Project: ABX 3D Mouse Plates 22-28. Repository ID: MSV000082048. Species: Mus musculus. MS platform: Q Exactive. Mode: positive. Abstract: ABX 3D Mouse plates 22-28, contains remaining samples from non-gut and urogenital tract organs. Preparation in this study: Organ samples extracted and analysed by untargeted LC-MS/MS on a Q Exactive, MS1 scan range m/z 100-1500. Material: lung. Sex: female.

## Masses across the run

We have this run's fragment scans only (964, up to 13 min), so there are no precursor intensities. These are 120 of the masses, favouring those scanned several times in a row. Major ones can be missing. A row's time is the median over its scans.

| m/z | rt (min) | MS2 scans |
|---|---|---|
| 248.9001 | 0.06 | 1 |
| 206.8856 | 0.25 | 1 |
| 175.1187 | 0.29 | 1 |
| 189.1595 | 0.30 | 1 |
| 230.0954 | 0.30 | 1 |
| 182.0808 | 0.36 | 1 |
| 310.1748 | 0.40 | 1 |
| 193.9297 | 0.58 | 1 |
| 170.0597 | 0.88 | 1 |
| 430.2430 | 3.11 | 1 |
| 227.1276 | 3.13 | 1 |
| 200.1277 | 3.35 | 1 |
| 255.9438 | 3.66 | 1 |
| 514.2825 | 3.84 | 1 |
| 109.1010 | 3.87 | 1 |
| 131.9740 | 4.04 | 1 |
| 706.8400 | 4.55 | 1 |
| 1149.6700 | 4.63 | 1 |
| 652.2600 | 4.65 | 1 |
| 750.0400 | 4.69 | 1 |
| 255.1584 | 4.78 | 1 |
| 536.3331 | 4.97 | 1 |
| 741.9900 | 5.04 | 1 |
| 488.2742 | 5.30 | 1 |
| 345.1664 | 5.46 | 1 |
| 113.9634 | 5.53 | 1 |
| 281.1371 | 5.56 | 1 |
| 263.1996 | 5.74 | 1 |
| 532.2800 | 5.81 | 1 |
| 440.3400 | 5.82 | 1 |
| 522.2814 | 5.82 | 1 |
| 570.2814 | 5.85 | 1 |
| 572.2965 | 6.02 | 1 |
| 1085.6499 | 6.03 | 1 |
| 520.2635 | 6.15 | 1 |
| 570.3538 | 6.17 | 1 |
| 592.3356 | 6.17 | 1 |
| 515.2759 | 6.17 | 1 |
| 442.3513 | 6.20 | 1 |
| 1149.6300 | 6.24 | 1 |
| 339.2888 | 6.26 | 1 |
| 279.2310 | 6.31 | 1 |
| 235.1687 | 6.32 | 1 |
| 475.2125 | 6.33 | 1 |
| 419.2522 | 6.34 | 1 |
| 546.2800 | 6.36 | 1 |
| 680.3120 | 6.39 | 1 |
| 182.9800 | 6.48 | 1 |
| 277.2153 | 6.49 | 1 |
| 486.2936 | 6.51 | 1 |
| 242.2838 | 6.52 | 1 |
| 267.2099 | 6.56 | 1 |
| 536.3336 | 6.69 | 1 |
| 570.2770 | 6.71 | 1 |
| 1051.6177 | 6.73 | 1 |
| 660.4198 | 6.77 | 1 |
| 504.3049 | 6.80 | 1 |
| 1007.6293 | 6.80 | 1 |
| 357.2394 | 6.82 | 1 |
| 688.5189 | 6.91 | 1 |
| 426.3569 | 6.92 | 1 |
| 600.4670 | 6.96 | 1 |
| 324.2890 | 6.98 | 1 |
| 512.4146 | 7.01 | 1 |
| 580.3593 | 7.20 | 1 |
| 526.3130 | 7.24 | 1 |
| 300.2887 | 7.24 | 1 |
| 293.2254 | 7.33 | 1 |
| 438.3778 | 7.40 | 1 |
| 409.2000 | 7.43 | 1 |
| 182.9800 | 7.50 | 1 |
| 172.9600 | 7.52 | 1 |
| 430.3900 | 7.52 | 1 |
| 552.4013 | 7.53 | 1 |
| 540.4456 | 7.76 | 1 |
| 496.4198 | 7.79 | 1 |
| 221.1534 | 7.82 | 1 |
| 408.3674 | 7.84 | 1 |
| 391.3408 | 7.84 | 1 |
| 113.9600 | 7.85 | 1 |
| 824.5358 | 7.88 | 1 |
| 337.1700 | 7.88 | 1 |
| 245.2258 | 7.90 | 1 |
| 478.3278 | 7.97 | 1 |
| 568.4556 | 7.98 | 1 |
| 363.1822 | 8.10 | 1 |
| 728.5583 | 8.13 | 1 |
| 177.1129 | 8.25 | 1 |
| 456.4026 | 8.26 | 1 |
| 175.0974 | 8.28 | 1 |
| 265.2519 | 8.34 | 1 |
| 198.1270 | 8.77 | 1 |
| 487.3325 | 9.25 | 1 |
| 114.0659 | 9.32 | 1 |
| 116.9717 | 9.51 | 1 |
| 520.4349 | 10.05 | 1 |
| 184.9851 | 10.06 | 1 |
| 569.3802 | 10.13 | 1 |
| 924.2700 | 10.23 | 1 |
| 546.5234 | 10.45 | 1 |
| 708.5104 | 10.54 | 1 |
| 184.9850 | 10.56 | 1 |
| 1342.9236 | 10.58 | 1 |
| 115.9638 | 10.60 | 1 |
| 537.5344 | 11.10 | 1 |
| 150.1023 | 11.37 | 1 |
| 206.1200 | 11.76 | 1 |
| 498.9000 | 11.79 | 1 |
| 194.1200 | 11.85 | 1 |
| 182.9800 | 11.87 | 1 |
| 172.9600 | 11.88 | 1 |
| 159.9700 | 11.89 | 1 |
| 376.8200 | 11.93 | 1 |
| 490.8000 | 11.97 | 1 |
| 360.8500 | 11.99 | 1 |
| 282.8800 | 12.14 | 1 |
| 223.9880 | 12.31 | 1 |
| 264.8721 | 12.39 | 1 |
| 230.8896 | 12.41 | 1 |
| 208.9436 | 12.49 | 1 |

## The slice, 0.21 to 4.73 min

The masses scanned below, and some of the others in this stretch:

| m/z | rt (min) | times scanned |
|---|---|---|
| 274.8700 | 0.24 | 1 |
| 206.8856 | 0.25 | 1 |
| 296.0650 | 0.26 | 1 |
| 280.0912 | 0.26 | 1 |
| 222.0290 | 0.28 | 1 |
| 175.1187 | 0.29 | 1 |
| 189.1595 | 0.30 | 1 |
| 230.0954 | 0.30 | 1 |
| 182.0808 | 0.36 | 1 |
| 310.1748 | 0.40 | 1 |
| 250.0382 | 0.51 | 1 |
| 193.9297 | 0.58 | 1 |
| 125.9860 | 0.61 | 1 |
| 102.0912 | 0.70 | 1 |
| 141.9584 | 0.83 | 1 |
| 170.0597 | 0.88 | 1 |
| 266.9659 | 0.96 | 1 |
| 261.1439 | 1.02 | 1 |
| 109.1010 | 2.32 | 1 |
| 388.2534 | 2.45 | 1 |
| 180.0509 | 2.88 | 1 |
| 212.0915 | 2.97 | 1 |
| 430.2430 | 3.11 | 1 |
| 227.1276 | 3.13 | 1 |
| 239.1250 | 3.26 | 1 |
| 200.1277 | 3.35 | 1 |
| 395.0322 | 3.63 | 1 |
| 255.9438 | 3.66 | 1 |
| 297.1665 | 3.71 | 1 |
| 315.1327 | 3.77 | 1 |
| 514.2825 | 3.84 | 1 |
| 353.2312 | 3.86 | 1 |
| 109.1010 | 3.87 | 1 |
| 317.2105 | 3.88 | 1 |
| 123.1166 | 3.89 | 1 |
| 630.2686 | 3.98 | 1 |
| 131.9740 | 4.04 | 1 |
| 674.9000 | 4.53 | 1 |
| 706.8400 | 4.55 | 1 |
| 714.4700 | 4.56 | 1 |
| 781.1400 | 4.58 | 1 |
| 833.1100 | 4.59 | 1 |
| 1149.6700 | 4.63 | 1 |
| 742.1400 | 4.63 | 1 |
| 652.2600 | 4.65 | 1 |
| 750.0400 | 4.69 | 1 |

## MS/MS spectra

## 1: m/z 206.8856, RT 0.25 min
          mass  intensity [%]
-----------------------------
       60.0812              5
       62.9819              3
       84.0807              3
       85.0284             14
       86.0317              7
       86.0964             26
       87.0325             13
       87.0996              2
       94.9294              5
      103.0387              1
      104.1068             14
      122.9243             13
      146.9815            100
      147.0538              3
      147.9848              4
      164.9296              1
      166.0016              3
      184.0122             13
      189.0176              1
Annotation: No confident formula. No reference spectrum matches.

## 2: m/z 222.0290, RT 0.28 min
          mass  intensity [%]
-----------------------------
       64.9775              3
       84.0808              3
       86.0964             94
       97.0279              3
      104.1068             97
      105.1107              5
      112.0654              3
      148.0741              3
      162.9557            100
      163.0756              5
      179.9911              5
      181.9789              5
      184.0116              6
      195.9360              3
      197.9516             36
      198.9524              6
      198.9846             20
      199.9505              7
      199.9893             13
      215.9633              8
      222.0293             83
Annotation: [M+K]+ of C5H14NO4P; best candidate, uncertain: Phosphocholine, C[N+](C)(C)CCOP(=O)([O-])O. Estimated probability 0.63. Likely class: Organic phosphoric acids and derivatives.
Chance of each structure for C5H14NO4P [M+K]+:
- Phosphocholine, C[N+](C)(C)CCOP(=O)([O-])O (63%)
- something else (37%)
Assigned peaks:
- 86.0964 = C5H12N+
- 104.1068 = C5H14NO+
- 162.9557 = C2H5KO4P+ loss of C3H9N
- 222.0293 = C5H14KNO4P+ precursor

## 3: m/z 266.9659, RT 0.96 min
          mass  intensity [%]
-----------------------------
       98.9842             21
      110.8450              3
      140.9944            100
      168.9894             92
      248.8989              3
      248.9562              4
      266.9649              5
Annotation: Likely 2,3-Bisphosphoglyceric acid, O=C(O)C(COP(=O)(O)O)OP(=O)(O)O (C3H8O10P2, [M+H]+). Estimated probability 0.77. Likely class: Organic phosphonic acids and derivatives.
Chance of each structure for C3H8O10P2 [M+H]+:
- 2,3-Bisphosphoglyceric acid, O=C(O)C(COP(=O)(O)O)OP(=O)(O)O (77%)
- 1,3-Bisphosphoglyceric acid, O=C(OP(=O)(O)O)C(O)COP(=O)(O)O (9%)
- (1,2-dihydroxy-3-oxo-3-phosphonooxypropyl)phosphonic acid, O=C(OP(=O)(O)O)C(O)C(O)P(=O)(O)O (3%)
- something else (11%)
Assigned peaks:
- 98.9842 = H4O4P+
- 140.9944 = C2H6O5P+
- 168.9894 = C3H6O6P+ loss of H3PO4
- 248.9562 = C3H7O9P2+ loss of H2O
- 266.9649 = C3H9O10P2+ precursor

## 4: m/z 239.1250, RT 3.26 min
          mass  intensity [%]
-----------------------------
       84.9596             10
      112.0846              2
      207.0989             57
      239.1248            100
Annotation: Best ion formula, uncertain: C11H20NaO4+. This scan alone may not settle the call. Estimated probability 0.88.
Assigned peaks:
- 207.0989 = C10H16NaO3+ loss of CH4O
- 239.1248 = C11H20NaO4+ precursor

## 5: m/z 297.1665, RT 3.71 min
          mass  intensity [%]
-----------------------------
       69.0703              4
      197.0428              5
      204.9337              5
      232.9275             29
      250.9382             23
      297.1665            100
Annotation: Likely inorganic or metal-containing ion. This scan alone may not settle the call. Estimated probability 0.78.

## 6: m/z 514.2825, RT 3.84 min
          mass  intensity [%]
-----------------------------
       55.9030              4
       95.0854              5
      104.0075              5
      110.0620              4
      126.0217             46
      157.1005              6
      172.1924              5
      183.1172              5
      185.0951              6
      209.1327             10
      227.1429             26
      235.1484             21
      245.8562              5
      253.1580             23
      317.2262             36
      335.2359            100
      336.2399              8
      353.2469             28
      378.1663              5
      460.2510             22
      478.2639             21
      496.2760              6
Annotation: [M+H]+ of C26H43NO7S; best candidate, uncertain: 7-oxo-taurodeoxycholate, CC(CCC(=O)NCCS(=O)(=O)O)C1CCC2C3C(=O)CC4CC(O)CCC4(C)C3CC(O)C12C. Estimated probability 0.52. Likely class: Steroids and steroid derivatives.
Chance of each structure for C26H43NO7S [M+H]+:
- 7-oxo-taurodeoxycholate, CC(CCC(=O)NCCS(=O)(=O)O)C1CCC2C3C(=O)CC4CC(O)CCC4(C)C3CC(O)C12C (52%)
- something else (48%)
Assigned peaks:
- 95.0854 = C7H11+
- 126.0217 = C2H8NO3S+
- 157.1005 = C12H13+
- 183.1172 = C14H15+
- 185.0951 = C13H13O+
- 209.1327 = C16H17+
- 227.1429 = C16H19O+
- 235.1484 = C18H19+
- 253.1580 = C18H21O+
- 317.2262 = C24H29+
- 335.2359 = C24H31O+
- 353.2469 = C24H33O2+
- 460.2510 = C26H38NO4S+ loss of 3 H2O

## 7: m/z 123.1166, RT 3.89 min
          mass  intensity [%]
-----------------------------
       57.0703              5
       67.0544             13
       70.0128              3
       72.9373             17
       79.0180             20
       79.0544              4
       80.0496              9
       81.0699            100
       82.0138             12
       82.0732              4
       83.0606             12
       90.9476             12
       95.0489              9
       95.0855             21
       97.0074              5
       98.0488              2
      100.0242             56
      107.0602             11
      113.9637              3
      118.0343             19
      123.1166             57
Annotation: Composition C9H15+; not identified further. Possibly formed in the source.

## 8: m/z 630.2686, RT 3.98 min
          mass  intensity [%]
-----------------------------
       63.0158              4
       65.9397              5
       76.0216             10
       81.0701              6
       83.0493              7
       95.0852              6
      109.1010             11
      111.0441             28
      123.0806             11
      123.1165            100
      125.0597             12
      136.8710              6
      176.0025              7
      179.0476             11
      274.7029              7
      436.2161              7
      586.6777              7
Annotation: By mass alone: 125.0597 C7H9O2+, 123.1165 C9H15+, 123.0806 C8H11O+, 111.0441 C6H7O2+, 109.1010 C8H13+, 95.0852 C7H11+, 83.0493 C5H7O+, 81.0701 C6H9+. No confident formula. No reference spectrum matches.

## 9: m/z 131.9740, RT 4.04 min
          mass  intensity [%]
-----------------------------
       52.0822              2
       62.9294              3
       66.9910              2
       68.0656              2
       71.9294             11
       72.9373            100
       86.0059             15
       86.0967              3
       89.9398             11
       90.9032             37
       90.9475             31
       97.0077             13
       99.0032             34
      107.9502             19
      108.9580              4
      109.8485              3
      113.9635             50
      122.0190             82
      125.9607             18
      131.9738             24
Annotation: Likely inorganic or metal-containing ion. Estimated probability 0.80.

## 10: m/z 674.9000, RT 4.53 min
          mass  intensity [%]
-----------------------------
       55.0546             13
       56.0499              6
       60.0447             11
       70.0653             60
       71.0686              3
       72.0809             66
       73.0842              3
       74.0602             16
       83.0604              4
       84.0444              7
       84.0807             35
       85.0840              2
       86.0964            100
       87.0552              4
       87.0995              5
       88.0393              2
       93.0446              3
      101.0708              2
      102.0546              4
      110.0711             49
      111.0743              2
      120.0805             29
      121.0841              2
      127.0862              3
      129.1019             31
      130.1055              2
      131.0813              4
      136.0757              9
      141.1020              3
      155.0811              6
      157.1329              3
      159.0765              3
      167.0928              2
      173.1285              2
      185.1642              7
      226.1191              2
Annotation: By mass alone: 155.0811 C7H11N2O2+, 136.0757 C8H10NO+, 129.1019 C6H13N2O+, 120.0805 C8H10N+, 110.0711 C5H8N3+, 86.0964 C5H12N+, 84.0807 C5H10N+, 84.0444 C4H6NO+, 74.0602 C3H8NO+, 72.0809 C4H10N+, 70.0653 C4H8N+, 60.0447 C2H6NO+, 56.0499 C3H6N+, 55.0546 C4H7+. Possible markers: 120.0805 (phenylalanine immonium), 110.0711 (histidine immonium), 86.0964 (leucine or isoleucine immonium). No confident formula. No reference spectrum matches.

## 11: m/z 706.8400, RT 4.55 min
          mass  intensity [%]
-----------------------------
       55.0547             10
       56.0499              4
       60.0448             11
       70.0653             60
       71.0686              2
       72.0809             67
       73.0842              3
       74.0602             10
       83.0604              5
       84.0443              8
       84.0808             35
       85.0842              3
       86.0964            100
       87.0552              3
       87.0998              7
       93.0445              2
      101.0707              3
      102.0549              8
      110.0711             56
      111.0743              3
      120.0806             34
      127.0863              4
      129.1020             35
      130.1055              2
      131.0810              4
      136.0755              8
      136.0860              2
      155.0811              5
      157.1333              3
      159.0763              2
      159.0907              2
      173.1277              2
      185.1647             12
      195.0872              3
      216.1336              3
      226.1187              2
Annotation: By mass alone: 136.0755 C8H10NO+, 129.1020 C6H13N2O+, 120.0806 C8H10N+, 110.0711 C5H8N3+, 102.0549 C4H8NO2+, 86.0964 C5H12N+, 84.0808 C5H10N+, 84.0443 C4H6NO+, 83.0604 C4H7N2+, 74.0602 C3H8NO+, 72.0809 C4H10N+, 70.0653 C4H8N+, 60.0448 C2H6NO+, 55.0547 C4H7+. Possible markers: 120.0806 (phenylalanine immonium), 110.0711 (histidine immonium), 86.0964 (leucine or isoleucine immonium). No confident formula. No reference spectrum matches.

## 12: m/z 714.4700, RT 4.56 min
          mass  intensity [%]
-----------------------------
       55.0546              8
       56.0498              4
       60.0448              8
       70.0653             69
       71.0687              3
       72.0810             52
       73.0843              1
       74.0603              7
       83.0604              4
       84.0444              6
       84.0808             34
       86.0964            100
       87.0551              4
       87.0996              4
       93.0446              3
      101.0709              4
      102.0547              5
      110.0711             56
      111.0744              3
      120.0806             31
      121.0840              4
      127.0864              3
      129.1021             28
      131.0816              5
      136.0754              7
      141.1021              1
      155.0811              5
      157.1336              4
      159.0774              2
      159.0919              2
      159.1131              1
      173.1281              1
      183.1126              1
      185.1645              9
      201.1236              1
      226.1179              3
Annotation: By mass alone: 136.0754 C8H10NO+, 131.0816 C5H11N2O2+, 129.1021 C6H13N2O+, 120.0806 C8H10N+, 110.0711 C5H8N3+, 102.0547 C4H8NO2+, 86.0964 C5H12N+, 84.0808 C5H10N+, 84.0444 C4H6NO+, 74.0603 C3H8NO+, 72.0810 C4H10N+, 70.0653 C4H8N+, 60.0448 C2H6NO+, 55.0546 C4H7+. Possible markers: 120.0806 (phenylalanine immonium), 110.0711 (histidine immonium), 86.0964 (leucine or isoleucine immonium). No confident formula. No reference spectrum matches.

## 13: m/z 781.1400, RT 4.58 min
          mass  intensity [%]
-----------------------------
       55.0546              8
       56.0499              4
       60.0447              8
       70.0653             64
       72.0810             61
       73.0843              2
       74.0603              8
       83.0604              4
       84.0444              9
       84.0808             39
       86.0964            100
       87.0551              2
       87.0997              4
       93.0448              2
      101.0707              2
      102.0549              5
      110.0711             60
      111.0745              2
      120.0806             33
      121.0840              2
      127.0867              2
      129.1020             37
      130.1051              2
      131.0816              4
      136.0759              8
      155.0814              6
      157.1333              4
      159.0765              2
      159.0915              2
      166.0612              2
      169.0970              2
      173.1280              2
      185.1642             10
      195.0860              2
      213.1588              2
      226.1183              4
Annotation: By mass alone: 155.0814 C7H11N2O2+, 136.0759 C8H10NO+, 129.1020 C6H13N2O+, 120.0806 C8H10N+, 110.0711 C5H8N3+, 102.0549 C4H8NO2+, 86.0964 C5H12N+, 84.0808 C5H10N+, 84.0444 C4H6NO+, 74.0603 C3H8NO+, 72.0810 C4H10N+, 70.0653 C4H8N+, 60.0447 C2H6NO+, 55.0546 C4H7+. Possible markers: 120.0806 (phenylalanine immonium), 110.0711 (histidine immonium), 86.0964 (leucine or isoleucine immonium). No confident formula. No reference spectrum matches.

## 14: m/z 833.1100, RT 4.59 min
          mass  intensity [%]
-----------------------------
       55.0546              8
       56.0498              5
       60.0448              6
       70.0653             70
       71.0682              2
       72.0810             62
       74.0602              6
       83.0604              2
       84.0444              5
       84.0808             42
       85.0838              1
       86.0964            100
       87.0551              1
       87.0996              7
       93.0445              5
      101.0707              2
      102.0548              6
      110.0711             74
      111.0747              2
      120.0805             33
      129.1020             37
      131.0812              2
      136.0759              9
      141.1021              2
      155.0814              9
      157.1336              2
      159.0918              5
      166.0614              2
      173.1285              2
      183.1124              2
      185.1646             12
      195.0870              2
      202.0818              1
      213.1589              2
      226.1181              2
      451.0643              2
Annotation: By mass alone: 159.0918 C10H11N2+, 155.0814 C7H11N2O2+, 136.0759 C8H10NO+, 129.1020 C6H13N2O+, 120.0805 C8H10N+, 110.0711 C5H8N3+, 102.0548 C4H8NO2+, 86.0964 C5H12N+, 84.0808 C5H10N+, 84.0444 C4H6NO+, 74.0602 C3H8NO+, 72.0810 C4H10N+, 70.0653 C4H8N+, 60.0448 C2H6NO+, 56.0498 C3H6N+, 55.0546 C4H7+. Possible markers: 120.0805 (phenylalanine immonium), 110.0711 (histidine immonium), 86.0964 (leucine or isoleucine immonium). No confident formula. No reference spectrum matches.

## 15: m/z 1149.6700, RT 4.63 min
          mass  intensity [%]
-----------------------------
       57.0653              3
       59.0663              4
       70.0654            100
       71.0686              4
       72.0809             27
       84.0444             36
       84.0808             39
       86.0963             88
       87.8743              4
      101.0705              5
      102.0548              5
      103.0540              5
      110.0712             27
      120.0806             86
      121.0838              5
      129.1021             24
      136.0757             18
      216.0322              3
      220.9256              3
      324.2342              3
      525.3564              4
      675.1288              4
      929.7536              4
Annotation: By mass alone: 136.0757 C8H10NO+, 129.1021 C6H13N2O+, 120.0806 C8H10N+, 110.0712 C5H8N3+, 102.0548 C4H8NO2+, 86.0963 C5H12N+, 84.0808 C5H10N+, 84.0444 C4H6NO+, 72.0809 C4H10N+, 70.0654 C4H8N+. Possible markers: 136.0757 (tyrosine immonium), 120.0806 (phenylalanine immonium), 110.0712 (histidine immonium). No confident formula. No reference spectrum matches.

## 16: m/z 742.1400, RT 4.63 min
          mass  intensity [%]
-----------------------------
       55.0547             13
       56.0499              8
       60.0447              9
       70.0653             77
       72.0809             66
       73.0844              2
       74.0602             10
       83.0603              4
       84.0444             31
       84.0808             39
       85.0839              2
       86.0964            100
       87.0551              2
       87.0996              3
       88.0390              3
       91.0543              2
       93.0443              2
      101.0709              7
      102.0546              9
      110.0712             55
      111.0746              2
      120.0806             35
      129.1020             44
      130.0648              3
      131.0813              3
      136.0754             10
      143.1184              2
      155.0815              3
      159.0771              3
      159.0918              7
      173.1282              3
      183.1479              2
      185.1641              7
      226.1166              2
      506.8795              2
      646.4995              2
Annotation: By mass alone: 159.0918 C10H11N2+, 136.0754 C8H10NO+, 129.1020 C6H13N2O+, 120.0806 C8H10N+, 110.0712 C5H8N3+, 102.0546 C4H8NO2+, 101.0709 C4H9N2O+, 86.0964 C5H12N+, 84.0808 C5H10N+, 84.0444 C4H6NO+, 74.0602 C3H8NO+, 72.0809 C4H10N+, 70.0653 C4H8N+, 60.0447 C2H6NO+, 56.0499 C3H6N+, 55.0547 C4H7+. Possible markers: 120.0806 (phenylalanine immonium), 110.0712 (histidine immonium), 86.0964 (leucine or isoleucine immonium). No confident formula. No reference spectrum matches.

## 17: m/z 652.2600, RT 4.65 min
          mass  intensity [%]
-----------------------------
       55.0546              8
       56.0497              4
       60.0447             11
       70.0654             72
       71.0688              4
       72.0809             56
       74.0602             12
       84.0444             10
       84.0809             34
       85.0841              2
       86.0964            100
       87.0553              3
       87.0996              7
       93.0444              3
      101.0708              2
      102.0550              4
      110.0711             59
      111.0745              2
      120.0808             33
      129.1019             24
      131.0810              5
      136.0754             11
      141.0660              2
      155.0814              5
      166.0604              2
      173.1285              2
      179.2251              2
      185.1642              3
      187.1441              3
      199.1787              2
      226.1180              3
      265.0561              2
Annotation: By mass alone: 136.0754 C8H10NO+, 129.1019 C6H13N2O+, 120.0808 C8H10N+, 110.0711 C5H8N3+, 86.0964 C5H12N+, 84.0809 C5H10N+, 84.0444 C4H6NO+, 74.0602 C3H8NO+, 72.0809 C4H10N+, 70.0654 C4H8N+, 60.0447 C2H6NO+, 55.0546 C4H7+. Possible markers: 120.0808 (phenylalanine immonium), 110.0711 (histidine immonium), 86.0964 (leucine or isoleucine immonium). No confident formula. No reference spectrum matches.

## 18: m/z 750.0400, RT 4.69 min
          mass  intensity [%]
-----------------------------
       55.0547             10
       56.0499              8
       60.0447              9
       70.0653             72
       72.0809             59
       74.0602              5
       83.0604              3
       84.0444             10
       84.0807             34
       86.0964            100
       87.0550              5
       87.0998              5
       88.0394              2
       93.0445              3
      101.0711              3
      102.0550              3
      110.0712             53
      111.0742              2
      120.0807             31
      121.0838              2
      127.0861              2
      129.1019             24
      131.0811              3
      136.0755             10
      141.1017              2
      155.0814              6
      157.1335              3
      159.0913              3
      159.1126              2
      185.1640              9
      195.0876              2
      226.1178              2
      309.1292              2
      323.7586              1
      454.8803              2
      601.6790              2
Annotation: By mass alone: 155.0814 C7H11N2O2+, 136.0755 C8H10NO+, 129.1019 C6H13N2O+, 120.0807 C8H10N+, 110.0712 C5H8N3+, 87.0550 C3H7N2O+, 86.0964 C5H12N+, 84.0807 C5H10N+, 84.0444 C4H6NO+, 74.0602 C3H8NO+, 72.0809 C4H10N+, 70.0653 C4H8N+, 60.0447 C2H6NO+, 56.0499 C3H6N+, 55.0547 C4H7+. Possible markers: 120.0807 (phenylalanine immonium), 110.0712 (histidine immonium), 86.0964 (leucine or isoleucine immonium). No confident formula. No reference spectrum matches.

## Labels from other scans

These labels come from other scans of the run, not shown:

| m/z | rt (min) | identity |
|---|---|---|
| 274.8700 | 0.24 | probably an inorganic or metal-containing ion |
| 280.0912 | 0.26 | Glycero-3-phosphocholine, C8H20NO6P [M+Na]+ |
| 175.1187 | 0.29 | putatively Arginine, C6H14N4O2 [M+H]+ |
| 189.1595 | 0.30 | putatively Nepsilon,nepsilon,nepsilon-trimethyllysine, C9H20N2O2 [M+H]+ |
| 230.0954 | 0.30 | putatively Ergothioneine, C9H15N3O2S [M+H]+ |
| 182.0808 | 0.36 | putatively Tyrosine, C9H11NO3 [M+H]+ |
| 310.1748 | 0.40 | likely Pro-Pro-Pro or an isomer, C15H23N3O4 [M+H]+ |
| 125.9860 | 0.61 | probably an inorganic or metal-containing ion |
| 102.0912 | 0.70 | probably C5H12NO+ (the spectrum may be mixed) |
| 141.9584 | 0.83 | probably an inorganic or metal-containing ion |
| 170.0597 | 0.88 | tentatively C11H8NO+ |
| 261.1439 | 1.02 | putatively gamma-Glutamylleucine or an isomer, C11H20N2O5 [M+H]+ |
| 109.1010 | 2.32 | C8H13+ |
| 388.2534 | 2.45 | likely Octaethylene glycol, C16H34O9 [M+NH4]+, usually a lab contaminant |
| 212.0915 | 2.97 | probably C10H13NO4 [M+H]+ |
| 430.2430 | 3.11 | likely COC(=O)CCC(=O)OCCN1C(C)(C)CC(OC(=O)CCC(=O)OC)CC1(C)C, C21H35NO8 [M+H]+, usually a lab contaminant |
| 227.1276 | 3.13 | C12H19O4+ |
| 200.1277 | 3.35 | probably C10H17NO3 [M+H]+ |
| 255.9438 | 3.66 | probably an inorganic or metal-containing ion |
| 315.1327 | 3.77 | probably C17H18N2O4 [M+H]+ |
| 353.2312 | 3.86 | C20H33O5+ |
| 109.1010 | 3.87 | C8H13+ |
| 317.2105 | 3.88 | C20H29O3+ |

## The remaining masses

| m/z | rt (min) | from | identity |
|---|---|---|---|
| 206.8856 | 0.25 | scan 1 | no label |
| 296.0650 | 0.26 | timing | probably [M+K]+ of the molecule that gives 280.0912 (Glycero-3-phosphocholine) |
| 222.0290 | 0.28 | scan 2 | tentatively Phosphocholine, C5H14NO4P [M+K]+ |
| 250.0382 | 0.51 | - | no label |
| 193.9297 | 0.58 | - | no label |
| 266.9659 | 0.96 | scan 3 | likely 2,3-Bisphosphoglyceric acid, C3H8O10P2 [M+H]+ |
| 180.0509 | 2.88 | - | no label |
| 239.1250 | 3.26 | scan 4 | tentatively C11H20NaO4+ |
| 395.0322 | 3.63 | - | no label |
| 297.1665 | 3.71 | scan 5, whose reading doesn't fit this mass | no label |
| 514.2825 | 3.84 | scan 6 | tentatively 7-oxo-taurodeoxycholate, C26H43NO7S [M+H]+ |
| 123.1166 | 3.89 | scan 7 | probably C9H15+ |
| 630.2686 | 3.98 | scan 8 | no label |
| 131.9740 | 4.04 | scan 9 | probably an inorganic or metal-containing ion |
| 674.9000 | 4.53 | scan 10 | no label |
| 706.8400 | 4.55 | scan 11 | no label |
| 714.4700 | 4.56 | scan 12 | no label |
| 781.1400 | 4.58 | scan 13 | no label |
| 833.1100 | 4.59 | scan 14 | no label |
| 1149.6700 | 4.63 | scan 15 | no label |
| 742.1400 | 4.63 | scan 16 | no label |
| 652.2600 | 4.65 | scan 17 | no label |
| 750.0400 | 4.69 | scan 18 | no label |

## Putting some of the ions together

- At 0.26 min, 2 masses probably come from one molecule, Glycero-3-phosphocholine (C8H20NO6P): 280.0912 [M+Na]+ and 296.0650 [M+K]+.